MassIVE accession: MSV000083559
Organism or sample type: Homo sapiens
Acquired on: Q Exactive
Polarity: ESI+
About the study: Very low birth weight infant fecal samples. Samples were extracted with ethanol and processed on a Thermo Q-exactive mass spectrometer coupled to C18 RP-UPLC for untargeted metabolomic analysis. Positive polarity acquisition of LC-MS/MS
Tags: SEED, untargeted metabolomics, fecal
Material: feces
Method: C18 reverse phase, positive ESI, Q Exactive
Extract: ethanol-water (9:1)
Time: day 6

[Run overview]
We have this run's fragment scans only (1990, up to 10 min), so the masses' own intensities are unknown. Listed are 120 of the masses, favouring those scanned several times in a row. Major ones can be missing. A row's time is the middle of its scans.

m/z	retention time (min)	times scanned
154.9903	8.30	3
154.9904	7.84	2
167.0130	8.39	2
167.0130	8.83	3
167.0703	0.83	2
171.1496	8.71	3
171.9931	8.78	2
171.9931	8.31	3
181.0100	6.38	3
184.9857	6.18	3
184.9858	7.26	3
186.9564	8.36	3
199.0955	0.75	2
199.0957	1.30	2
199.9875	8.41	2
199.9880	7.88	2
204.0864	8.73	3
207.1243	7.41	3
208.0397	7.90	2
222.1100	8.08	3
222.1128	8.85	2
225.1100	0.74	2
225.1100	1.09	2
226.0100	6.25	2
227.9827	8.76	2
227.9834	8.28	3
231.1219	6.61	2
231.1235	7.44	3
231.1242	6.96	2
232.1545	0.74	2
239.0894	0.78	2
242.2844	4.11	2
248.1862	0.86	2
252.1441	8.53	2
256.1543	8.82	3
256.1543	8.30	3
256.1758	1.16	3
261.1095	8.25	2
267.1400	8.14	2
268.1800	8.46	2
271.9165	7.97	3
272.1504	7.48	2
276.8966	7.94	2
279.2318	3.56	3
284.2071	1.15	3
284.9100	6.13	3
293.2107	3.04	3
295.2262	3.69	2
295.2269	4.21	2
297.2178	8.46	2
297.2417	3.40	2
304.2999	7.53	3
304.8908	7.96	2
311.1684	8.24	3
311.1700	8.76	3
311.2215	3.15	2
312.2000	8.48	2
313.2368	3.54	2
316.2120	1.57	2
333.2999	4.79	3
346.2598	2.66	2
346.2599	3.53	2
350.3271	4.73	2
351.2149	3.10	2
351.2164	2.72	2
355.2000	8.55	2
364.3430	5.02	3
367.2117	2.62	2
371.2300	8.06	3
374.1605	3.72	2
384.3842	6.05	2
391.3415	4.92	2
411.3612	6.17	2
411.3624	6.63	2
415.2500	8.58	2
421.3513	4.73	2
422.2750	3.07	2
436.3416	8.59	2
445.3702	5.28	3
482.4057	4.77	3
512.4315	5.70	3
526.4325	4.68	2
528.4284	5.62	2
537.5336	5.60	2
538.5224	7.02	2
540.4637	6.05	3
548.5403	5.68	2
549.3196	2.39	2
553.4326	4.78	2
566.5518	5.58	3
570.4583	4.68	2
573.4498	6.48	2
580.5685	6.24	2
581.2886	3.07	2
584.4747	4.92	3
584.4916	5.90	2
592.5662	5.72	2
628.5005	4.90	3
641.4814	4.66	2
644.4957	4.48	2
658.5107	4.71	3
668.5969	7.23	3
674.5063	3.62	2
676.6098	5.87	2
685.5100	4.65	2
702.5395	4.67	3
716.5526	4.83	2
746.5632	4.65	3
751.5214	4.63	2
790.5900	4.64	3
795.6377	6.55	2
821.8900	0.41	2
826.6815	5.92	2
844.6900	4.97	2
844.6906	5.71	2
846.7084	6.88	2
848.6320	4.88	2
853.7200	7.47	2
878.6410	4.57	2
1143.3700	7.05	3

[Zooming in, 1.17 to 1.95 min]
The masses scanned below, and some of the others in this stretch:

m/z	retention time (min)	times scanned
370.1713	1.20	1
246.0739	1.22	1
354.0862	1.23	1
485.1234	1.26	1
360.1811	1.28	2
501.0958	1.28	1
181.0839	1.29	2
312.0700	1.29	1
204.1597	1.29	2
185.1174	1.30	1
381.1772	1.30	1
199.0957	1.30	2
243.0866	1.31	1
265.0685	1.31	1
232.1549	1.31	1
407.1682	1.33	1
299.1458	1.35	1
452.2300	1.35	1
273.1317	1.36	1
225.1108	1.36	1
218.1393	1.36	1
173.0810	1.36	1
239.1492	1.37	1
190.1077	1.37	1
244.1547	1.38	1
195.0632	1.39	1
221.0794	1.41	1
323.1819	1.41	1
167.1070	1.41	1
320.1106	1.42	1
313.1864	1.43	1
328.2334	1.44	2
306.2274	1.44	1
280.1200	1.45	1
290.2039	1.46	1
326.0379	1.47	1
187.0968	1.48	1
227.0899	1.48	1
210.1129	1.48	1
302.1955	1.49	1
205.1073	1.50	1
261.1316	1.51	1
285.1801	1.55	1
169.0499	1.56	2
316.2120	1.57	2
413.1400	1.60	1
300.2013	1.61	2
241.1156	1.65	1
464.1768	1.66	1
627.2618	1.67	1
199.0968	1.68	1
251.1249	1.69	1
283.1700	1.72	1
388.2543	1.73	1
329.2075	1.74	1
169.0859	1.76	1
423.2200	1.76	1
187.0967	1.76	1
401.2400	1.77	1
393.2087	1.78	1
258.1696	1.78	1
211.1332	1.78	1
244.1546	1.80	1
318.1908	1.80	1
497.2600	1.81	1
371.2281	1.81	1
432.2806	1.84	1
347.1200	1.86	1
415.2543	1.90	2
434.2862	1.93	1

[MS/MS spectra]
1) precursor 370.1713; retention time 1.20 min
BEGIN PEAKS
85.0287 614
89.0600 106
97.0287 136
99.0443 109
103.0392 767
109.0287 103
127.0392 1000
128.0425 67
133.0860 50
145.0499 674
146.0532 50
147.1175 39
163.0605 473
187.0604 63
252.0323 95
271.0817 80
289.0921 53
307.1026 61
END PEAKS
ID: Fragment formulas: 145.0499 C6H9O4+, 127.0392 C6H7O3+, 103.0392 C4H7O3+. Likely formula C14H24O10 ([M+NH4]+, ion C14H28NO10+). Estimated probability 0.98.
Chance of each structure for C14H24O10 [M+NH4]+:
  23% CCOC1OC(COC(=O)CC(C)(O)CC(=O)O)C(O)C(O)C1O
  7% CCOC1OC(CO)C(OC(=O)CC(C)(O)CC(=O)O)C(O)C1O
  70% not listed

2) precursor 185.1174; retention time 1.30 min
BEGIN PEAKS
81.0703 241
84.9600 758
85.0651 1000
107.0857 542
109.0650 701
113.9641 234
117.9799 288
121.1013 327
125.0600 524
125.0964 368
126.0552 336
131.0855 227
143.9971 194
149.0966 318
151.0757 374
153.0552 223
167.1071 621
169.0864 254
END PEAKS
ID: Fragments: 109.0650 C7H9O+, 85.0651 C5H9O+. Ion formula C10H17O3+; adduct and structure open. Estimated probability 0.99.

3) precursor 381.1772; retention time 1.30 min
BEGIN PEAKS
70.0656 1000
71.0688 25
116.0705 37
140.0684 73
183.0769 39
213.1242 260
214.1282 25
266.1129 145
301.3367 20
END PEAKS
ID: Fragments: 266.1129 C12H16N3O4+, 213.1242 C10H17N2O3+, 70.0656 C4H8N+. Likely formula C17H24N4O6 ([M+H]+, ion C17H25N4O6+). Estimated probability 0.99.
Chance of each structure for C17H24N4O6 [M+H]+:
  20% O=C1CCC(C(=O)NCC(=O)N2CCCC2C(=O)N2CCCC2C(=O)O)N1 (in silico)
  80% not listed

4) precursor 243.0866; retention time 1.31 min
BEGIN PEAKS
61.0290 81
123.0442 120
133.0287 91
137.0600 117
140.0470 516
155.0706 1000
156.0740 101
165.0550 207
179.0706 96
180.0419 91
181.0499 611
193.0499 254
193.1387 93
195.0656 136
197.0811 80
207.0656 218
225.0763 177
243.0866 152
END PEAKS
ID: Assigned ions: 193.0499 C10H9O4+, 181.0499 C9H9O4+, 155.0706 C8H11O3+. Likely formula C11H14O6 ([M+H]+, ion C11H15O6+). Estimated probability 0.98.
Chance of each structure for C11H14O6 [M+H]+:
  48% 2,3-dihydroxy-1-(4-hydroxy-3,5-dimethoxyphenyl)propan-1-one, COc1cc(C(=O)C(O)CO)cc(OC)c1O
  4% methyl 2-hydroxy-2-(4-hydroxy-3,5-dimethoxyphenyl)acetate, COC(=O)C(O)c1cc(OC)c(O)c(OC)c1
  48% not listed

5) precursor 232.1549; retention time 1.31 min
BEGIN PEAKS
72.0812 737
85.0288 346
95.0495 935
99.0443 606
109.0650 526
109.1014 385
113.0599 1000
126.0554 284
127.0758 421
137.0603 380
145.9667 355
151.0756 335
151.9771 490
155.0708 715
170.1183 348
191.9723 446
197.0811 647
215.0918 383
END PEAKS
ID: Assigned product ions: 155.0708 C8H11O3+, 127.0758 C7H11O2+, 113.0599 C6H9O2+, 109.0650 C7H9O+, 99.0443 C5H7O2+, 95.0495 C6H7O+. Ion formula C11H22NO4+; adduct and structure open. Estimated probability 0.98.

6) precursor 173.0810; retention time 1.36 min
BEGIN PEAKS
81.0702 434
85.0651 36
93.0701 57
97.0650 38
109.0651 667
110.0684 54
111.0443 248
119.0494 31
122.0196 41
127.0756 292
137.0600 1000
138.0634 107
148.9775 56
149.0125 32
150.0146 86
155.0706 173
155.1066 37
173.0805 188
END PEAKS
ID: Assigned product ions: 155.0706 C8H11O3+, 137.0600 C8H9O2+, 127.0756 C7H11O2+, 111.0443 C6H7O2+, 109.0651 C7H9O+, 81.0702 C6H9+. Ion formula C8H13O4+; adduct and structure open. Estimated probability 1.00.

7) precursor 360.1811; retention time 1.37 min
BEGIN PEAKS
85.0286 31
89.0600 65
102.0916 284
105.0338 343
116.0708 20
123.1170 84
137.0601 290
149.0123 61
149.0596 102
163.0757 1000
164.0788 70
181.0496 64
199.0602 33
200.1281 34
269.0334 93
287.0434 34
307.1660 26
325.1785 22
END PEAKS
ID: Fragment formulas: 163.0757 C10H11O2+, 137.0601 C8H9O2+, 105.0338 C7H5O+. Ion formula C20H26NO5+; adduct and structure open. Estimated probability 0.98.

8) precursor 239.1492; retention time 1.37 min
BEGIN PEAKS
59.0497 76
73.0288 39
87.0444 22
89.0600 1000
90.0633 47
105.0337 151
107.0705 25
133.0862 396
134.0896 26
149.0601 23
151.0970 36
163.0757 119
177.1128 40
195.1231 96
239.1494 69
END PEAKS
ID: Assigned product ions: 133.0862 C6H13O3+, 89.0600 C4H9O2+. Ion formula C10H23O6+; adduct and structure open. Possibly formed in the source. Estimated probability 1.00.

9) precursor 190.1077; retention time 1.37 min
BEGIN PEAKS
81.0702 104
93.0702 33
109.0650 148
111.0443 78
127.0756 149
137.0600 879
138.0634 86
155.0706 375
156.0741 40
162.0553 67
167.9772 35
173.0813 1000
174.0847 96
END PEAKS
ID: Assigned product ions: 173.0813 C8H13O4+, 137.0600 C8H9O2+. Ion formula C8H16NO4+; adduct and structure open. Estimated probability 1.00.

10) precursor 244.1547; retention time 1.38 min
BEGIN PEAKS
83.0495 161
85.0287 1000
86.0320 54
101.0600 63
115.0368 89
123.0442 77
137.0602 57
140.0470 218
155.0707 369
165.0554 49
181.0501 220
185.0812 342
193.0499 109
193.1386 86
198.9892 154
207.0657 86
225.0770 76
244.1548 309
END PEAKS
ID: Lipid: CAR 5:1 (C12H21NO4, [M+H]+). The chain is known only by its carbons and double bonds.

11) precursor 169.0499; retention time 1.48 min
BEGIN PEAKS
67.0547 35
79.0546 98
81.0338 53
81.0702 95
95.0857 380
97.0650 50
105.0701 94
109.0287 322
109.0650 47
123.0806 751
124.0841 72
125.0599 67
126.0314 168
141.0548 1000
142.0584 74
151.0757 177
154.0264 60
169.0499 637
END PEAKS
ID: Fragment formulas: 141.0548 C7H9O3+, 109.0287 C6H5O2+, 79.0546 C6H7+. Likely formula C8H8O4 ([M+H]+, ion C8H9O4+). Estimated probability 0.95.
Chance of each structure for C8H8O4 [M+H]+:
  18% 2,6-Dimethoxyquinone, COC1=CC(=O)C=C(OC)C1=O
  14% 2,5-Dimethoxy-1,4-benzoquinone, COC1=CC(=O)C(OC)=CC1=O
  5% 4,5-dimethoxycyclohexa-3,5-diene-1,2-dione, COC1=CC(=O)C(=O)C=C1OC
  4% 3,5-dimethoxycyclohexa-3,5-diene-1,2-dione, COC1=CC(=O)C(=O)C(OC)=C1
  59% not listed

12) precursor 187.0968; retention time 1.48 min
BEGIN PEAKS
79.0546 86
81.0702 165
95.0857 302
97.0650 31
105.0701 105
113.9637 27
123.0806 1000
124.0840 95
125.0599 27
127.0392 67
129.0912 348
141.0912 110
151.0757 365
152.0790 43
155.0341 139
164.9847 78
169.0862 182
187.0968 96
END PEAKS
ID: Peaks explained: 151.0757 C9H11O2+, 123.0806 C8H11O+. Ion formula C9H15O4+; adduct and structure open. Estimated probability 1.00.

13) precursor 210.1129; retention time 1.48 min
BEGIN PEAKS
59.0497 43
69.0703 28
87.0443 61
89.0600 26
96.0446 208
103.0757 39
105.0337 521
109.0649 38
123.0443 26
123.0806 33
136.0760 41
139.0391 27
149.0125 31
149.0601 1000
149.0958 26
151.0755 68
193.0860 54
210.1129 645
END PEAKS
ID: Peaks explained: 149.0601 C9H9O2+, 105.0337 C7H5O+, 96.0446 C5H6NO+. Ion formula C11H16NO3+; adduct and structure open. Estimated probability 1.00.
Chance of each structure for C11H15NO3 [M+H]+:
  28% N,N-bis(2-hydroxyethyl)benzamide, O=C(c1ccccc1)N(CCO)CCO
  72% not listed

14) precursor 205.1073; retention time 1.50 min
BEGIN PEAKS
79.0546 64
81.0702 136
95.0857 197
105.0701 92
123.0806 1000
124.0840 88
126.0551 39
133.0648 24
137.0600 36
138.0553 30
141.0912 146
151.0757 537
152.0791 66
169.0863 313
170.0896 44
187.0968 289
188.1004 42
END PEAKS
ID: Fragment formulas: 169.0863 C9H13O3+, 151.0757 C9H11O2+, 123.0806 C8H11O+. Level 3: related to the [M+H]+ ion of Hydroxysebacic acid, O=C(O)CCCCCCC(O)CC(=O)O, with -CH2 (-14.0157 Da). Ion C9H17O5+, neutral C9H16O5. The link is tentative.

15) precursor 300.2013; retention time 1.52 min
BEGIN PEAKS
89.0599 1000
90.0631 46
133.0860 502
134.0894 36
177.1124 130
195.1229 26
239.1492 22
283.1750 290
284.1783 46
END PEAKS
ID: Assigned product ions: 283.1750 C12H27O7+, 133.0860 C6H13O3+, 89.0599 C4H9O2+. [M+NH4]+ of C12H26O7: Hexaethylene glycol, OCCOCCOCCOCCOCCOCCO. Estimated probability 0.94.
Chance of each structure for C12H26O7 [M+NH4]+:
  94% Hexaethylene glycol, OCCOCCOCCOCCOCCOCCO
  6% not listed

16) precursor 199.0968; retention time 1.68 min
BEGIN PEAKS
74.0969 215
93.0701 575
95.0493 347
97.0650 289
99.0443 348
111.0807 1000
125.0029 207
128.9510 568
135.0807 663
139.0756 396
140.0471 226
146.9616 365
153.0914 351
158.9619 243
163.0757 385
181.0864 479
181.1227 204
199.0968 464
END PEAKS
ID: Assigned ions: 181.0864 C10H13O3+, 163.0757 C10H11O2+, 139.0756 C8H11O2+, 135.0807 C9H11O+, 111.0807 C7H11O+, 93.0701 C7H9+. Ion formula C10H15O4+; adduct and structure open. Estimated probability 1.00.

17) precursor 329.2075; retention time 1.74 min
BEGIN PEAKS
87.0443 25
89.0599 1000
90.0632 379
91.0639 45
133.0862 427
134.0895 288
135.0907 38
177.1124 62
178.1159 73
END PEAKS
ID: [M+H]+ of C14H30O8, probably heptaethylene glycol, OCCOCCOCCOCCOCCOCCOCCO. What was isolated is the M+2 isotope of that ion. Estimated probability 0.81.

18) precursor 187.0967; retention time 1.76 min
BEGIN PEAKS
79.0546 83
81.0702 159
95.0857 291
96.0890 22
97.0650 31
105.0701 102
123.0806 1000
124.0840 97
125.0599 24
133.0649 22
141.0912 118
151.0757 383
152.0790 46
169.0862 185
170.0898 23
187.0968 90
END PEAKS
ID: Assigned ions: 151.0757 C9H11O2+, 123.0806 C8H11O+. Likely formula C9H14O4 ([M+H]+, ion C9H15O4+). Estimated probability 0.83.

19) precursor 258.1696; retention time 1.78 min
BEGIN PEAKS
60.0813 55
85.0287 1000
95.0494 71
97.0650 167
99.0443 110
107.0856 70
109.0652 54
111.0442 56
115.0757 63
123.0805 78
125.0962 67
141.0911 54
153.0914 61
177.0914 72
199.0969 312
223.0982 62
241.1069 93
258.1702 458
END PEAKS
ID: Assigned ions: 199.0969 C10H15O4+, 97.0650 C6H9O+, 85.0287 C4H5O2+. Level 3: CAR 6:1 | C13H23NO4 | [M+H]+.

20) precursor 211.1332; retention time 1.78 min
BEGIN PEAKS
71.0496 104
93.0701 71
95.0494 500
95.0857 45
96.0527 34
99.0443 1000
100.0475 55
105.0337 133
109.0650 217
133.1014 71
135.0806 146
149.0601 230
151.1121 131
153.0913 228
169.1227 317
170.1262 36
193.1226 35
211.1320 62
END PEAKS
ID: Assigned ions: 169.1227 C10H17O2+, 153.0913 C9H13O2+, 149.0601 C9H9O2+, 109.0650 C7H9O+, 99.0443 C5H7O2+, 95.0494 C6H7O+. Ion formula C12H19O3+; adduct and structure open. Estimated probability 1.00.

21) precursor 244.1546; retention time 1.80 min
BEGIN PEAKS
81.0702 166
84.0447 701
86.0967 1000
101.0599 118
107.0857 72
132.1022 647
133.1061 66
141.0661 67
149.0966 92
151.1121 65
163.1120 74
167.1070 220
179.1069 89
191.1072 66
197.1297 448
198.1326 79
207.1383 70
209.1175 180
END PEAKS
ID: Peaks explained: 167.1070 C10H15O2+, 132.1022 C6H14NO2+, 86.0967 C5H12N+, 84.0447 C4H6NO+. Ion formula C12H22NO4+; adduct and structure open. Estimated probability 0.99.

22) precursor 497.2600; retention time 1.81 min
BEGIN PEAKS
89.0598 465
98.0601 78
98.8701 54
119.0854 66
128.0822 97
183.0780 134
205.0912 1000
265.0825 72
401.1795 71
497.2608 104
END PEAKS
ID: Tentative composition C20H42NaO12+. Another ion of the same compound would help confirm this. Some main peaks are unassigned, so the spectrum may be mixed.

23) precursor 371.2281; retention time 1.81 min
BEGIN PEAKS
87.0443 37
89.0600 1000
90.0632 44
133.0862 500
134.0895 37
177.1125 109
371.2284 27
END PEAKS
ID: Fragments: 177.1125 C8H17O4+, 133.0862 C6H13O3+, 89.0600 C4H9O2+. [M+H]+ of C16H34O9: Octaethylene glycol, OCCOCCOCCOCCOCCOCCOCCOCCO. Estimated probability 0.92.
Chance of each structure for C16H34O9 [M+H]+:
  92% Octaethylene glycol, OCCOCCOCCOCCOCCOCCOCCOCCO
  8% not listed

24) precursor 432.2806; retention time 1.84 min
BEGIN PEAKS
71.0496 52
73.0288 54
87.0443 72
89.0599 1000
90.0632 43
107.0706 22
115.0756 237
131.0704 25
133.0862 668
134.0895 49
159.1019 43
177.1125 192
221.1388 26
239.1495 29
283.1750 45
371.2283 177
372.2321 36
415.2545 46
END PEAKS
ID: Assigned ions: 133.0862 C6H13O3+, 115.0756 C6H11O2+, 89.0599 C4H9O2+. [M+NH4]+ of C18H38O10, probably Nonaethylene glycol, OCCOCCOCCOCCOCCOCCOCCOCCOCCO. Estimated probability 0.85. Likely class: Organooxygen compounds.
Chance of each structure for C18H38O10 [M+NH4]+:
  85% Nonaethylene glycol, OCCOCCOCCOCCOCCOCCOCCOCCOCCO
  15% not listed

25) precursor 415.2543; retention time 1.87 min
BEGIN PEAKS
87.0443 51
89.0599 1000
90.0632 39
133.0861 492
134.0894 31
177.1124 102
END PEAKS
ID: Appears at about the same time as scan 24, and the two masses fit one molecule, C18H38O10, as [M+NH4]+ there and [M+H]+ here. Assigned ions: 177.1124 C8H17O4+, 133.0861 C6H13O3+, 89.0599 C4H9O2+. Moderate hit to Nonaethylene glycol, OCCOCCOCCOCCOCCOCCOCCOCCOCCO; C18H38O10 as [M+H]+. The formula is firmer than the structure.

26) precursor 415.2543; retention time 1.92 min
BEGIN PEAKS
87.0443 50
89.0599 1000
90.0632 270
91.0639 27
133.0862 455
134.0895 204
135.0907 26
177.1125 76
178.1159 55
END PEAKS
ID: Comes out with scan 24, and together they fit one molecule, C18H38O10, as [M+NH4]+ there and [M+H]+ here. Assigned ions: 177.1125 C8H17O4+, 133.0862 C6H13O3+, 89.0599 C4H9O2+, 87.0443 C4H7O2+. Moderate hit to Nonaethylene glycol, OCCOCCOCCOCCOCCOCCOCCOCCOCCO; C18H38O10 as [M+H]+. The formula is firmer than the structure.

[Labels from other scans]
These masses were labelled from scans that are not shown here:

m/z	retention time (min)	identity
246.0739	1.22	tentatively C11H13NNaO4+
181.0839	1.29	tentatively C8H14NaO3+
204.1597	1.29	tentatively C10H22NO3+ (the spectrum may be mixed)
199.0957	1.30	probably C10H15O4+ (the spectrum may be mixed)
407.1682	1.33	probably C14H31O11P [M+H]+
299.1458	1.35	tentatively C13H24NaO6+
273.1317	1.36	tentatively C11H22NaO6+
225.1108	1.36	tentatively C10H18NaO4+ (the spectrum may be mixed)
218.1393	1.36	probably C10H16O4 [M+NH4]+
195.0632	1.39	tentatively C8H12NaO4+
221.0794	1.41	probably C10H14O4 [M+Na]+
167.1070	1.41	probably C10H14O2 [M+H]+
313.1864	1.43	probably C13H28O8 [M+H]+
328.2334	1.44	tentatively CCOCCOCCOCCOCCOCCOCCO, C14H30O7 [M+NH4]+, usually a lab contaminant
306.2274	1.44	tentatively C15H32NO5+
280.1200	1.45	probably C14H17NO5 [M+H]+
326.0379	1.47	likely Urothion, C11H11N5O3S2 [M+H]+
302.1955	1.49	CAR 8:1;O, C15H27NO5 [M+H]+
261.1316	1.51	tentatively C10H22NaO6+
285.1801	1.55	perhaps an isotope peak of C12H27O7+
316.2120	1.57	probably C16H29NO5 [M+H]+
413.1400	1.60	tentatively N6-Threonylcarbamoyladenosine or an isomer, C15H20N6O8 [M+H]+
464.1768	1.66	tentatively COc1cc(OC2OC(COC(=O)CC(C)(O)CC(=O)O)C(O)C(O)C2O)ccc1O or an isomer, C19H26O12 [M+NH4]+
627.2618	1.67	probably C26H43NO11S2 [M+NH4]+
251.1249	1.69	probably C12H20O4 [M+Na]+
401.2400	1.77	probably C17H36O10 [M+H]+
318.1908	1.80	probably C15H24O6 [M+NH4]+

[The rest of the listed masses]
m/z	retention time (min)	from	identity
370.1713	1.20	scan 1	probably C14H24O10 [M+NH4]+
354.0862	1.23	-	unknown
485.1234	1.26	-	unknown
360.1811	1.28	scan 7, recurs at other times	C20H26NO5+ (perhaps background, or a peak's tail)
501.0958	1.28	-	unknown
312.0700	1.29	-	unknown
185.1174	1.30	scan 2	C10H17O3+
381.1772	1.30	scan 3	probably C17H24N4O6 [M+H]+
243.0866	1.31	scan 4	probably C11H14O6 [M+H]+
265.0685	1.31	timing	probably [M+Na]+ of the molecule that gives 243.0866 (C11H14O6)
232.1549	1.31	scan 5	C11H22NO4+
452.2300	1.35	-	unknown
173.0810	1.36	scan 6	C8H13O4+
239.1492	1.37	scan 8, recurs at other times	C10H23O6+ (perhaps background, or a peak's tail)
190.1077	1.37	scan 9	C8H16NO4+
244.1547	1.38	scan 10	CAR 5:1, C12H21NO4 [M+H]+
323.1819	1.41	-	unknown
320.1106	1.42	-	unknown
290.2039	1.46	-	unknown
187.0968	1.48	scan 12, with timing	probably [M+H-H2O]+ of the molecule that gives 205.1073 (C9H16O5)
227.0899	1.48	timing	probably [M+Na]+ of the molecule that gives 205.1073 (C9H16O5)
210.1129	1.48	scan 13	C11H16NO3+
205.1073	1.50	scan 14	probably C9H16O5 [M+H]+
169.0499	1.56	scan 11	probably C8H8O4 [M+H]+
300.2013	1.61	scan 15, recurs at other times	Hexaethylene glycol, C12H26O7 [M+NH4]+, usually a lab contaminant (perhaps background, or a peak's tail)
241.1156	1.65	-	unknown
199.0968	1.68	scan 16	C10H15O4+
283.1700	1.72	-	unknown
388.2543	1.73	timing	probably [M+NH4]+ of the molecule that gives 371.2281 (Octaethylene glycol), usually a lab contaminant
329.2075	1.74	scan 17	perhaps an isotope peak of C14H31O8+
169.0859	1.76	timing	probably [M+H-H2O]+ of the molecule that gives 187.0967 (C9H14O4)
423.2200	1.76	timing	probably [M+Na]+ of the molecule that gives 401.2400 (C17H36O10)
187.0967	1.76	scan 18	probably C9H14O4 [M+H]+
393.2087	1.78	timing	probably [M+Na]+ of the molecule that gives 371.2281 (Octaethylene glycol), usually a lab contaminant
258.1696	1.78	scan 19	CAR 6:1, C13H23NO4 [M+H]+
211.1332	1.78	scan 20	C12H19O3+
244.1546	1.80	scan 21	C12H22NO4+
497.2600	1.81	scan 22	tentatively C20H42NaO12+ (the spectrum may be mixed)
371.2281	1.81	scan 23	Octaethylene glycol, C16H34O9 [M+H]+, usually a lab contaminant
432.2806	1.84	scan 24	likely Nonaethylene glycol, C18H38O10 [M+NH4]+, usually a lab contaminant
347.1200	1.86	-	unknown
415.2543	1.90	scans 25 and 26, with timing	probably [M+H]+ of the molecule that gives 432.2806 (likely Nonaethylene glycol), usually a lab contaminant
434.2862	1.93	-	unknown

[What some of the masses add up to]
- At 1.31 min, 2 masses probably come from one molecule, C11H14O6: 243.0866 [M+H]+ and 265.0685 [M+Na]+.
- At 1.50 min, 3 masses probably come from one molecule, C9H16O5: 205.1073 [M+H]+, 227.0899 [M+Na]+ and 187.0968 [M+H-H2O]+.
- At 1.76 min, 2 masses probably come from one molecule, C9H14O4: 187.0967 [M+H]+ and 169.0859 [M+H-H2O]+.
- At 1.77 min, 2 masses probably come from one molecule, C17H36O10: 401.2400 [M+H]+ and 423.2200 [M+Na]+.
- At 1.81 min, 3 masses probably come from one molecule, Octaethylene glycol (C16H34O9), usually a lab contaminant: 371.2281 [M+H]+, 393.2087 [M+Na]+ and 388.2543 [M+NH4]+.
- At 1.84 min, 2 masses probably come from one molecule, likely Nonaethylene glycol (C18H38O10), usually a lab contaminant: 432.2806 [M+NH4]+ and 415.2543 [M+H]+.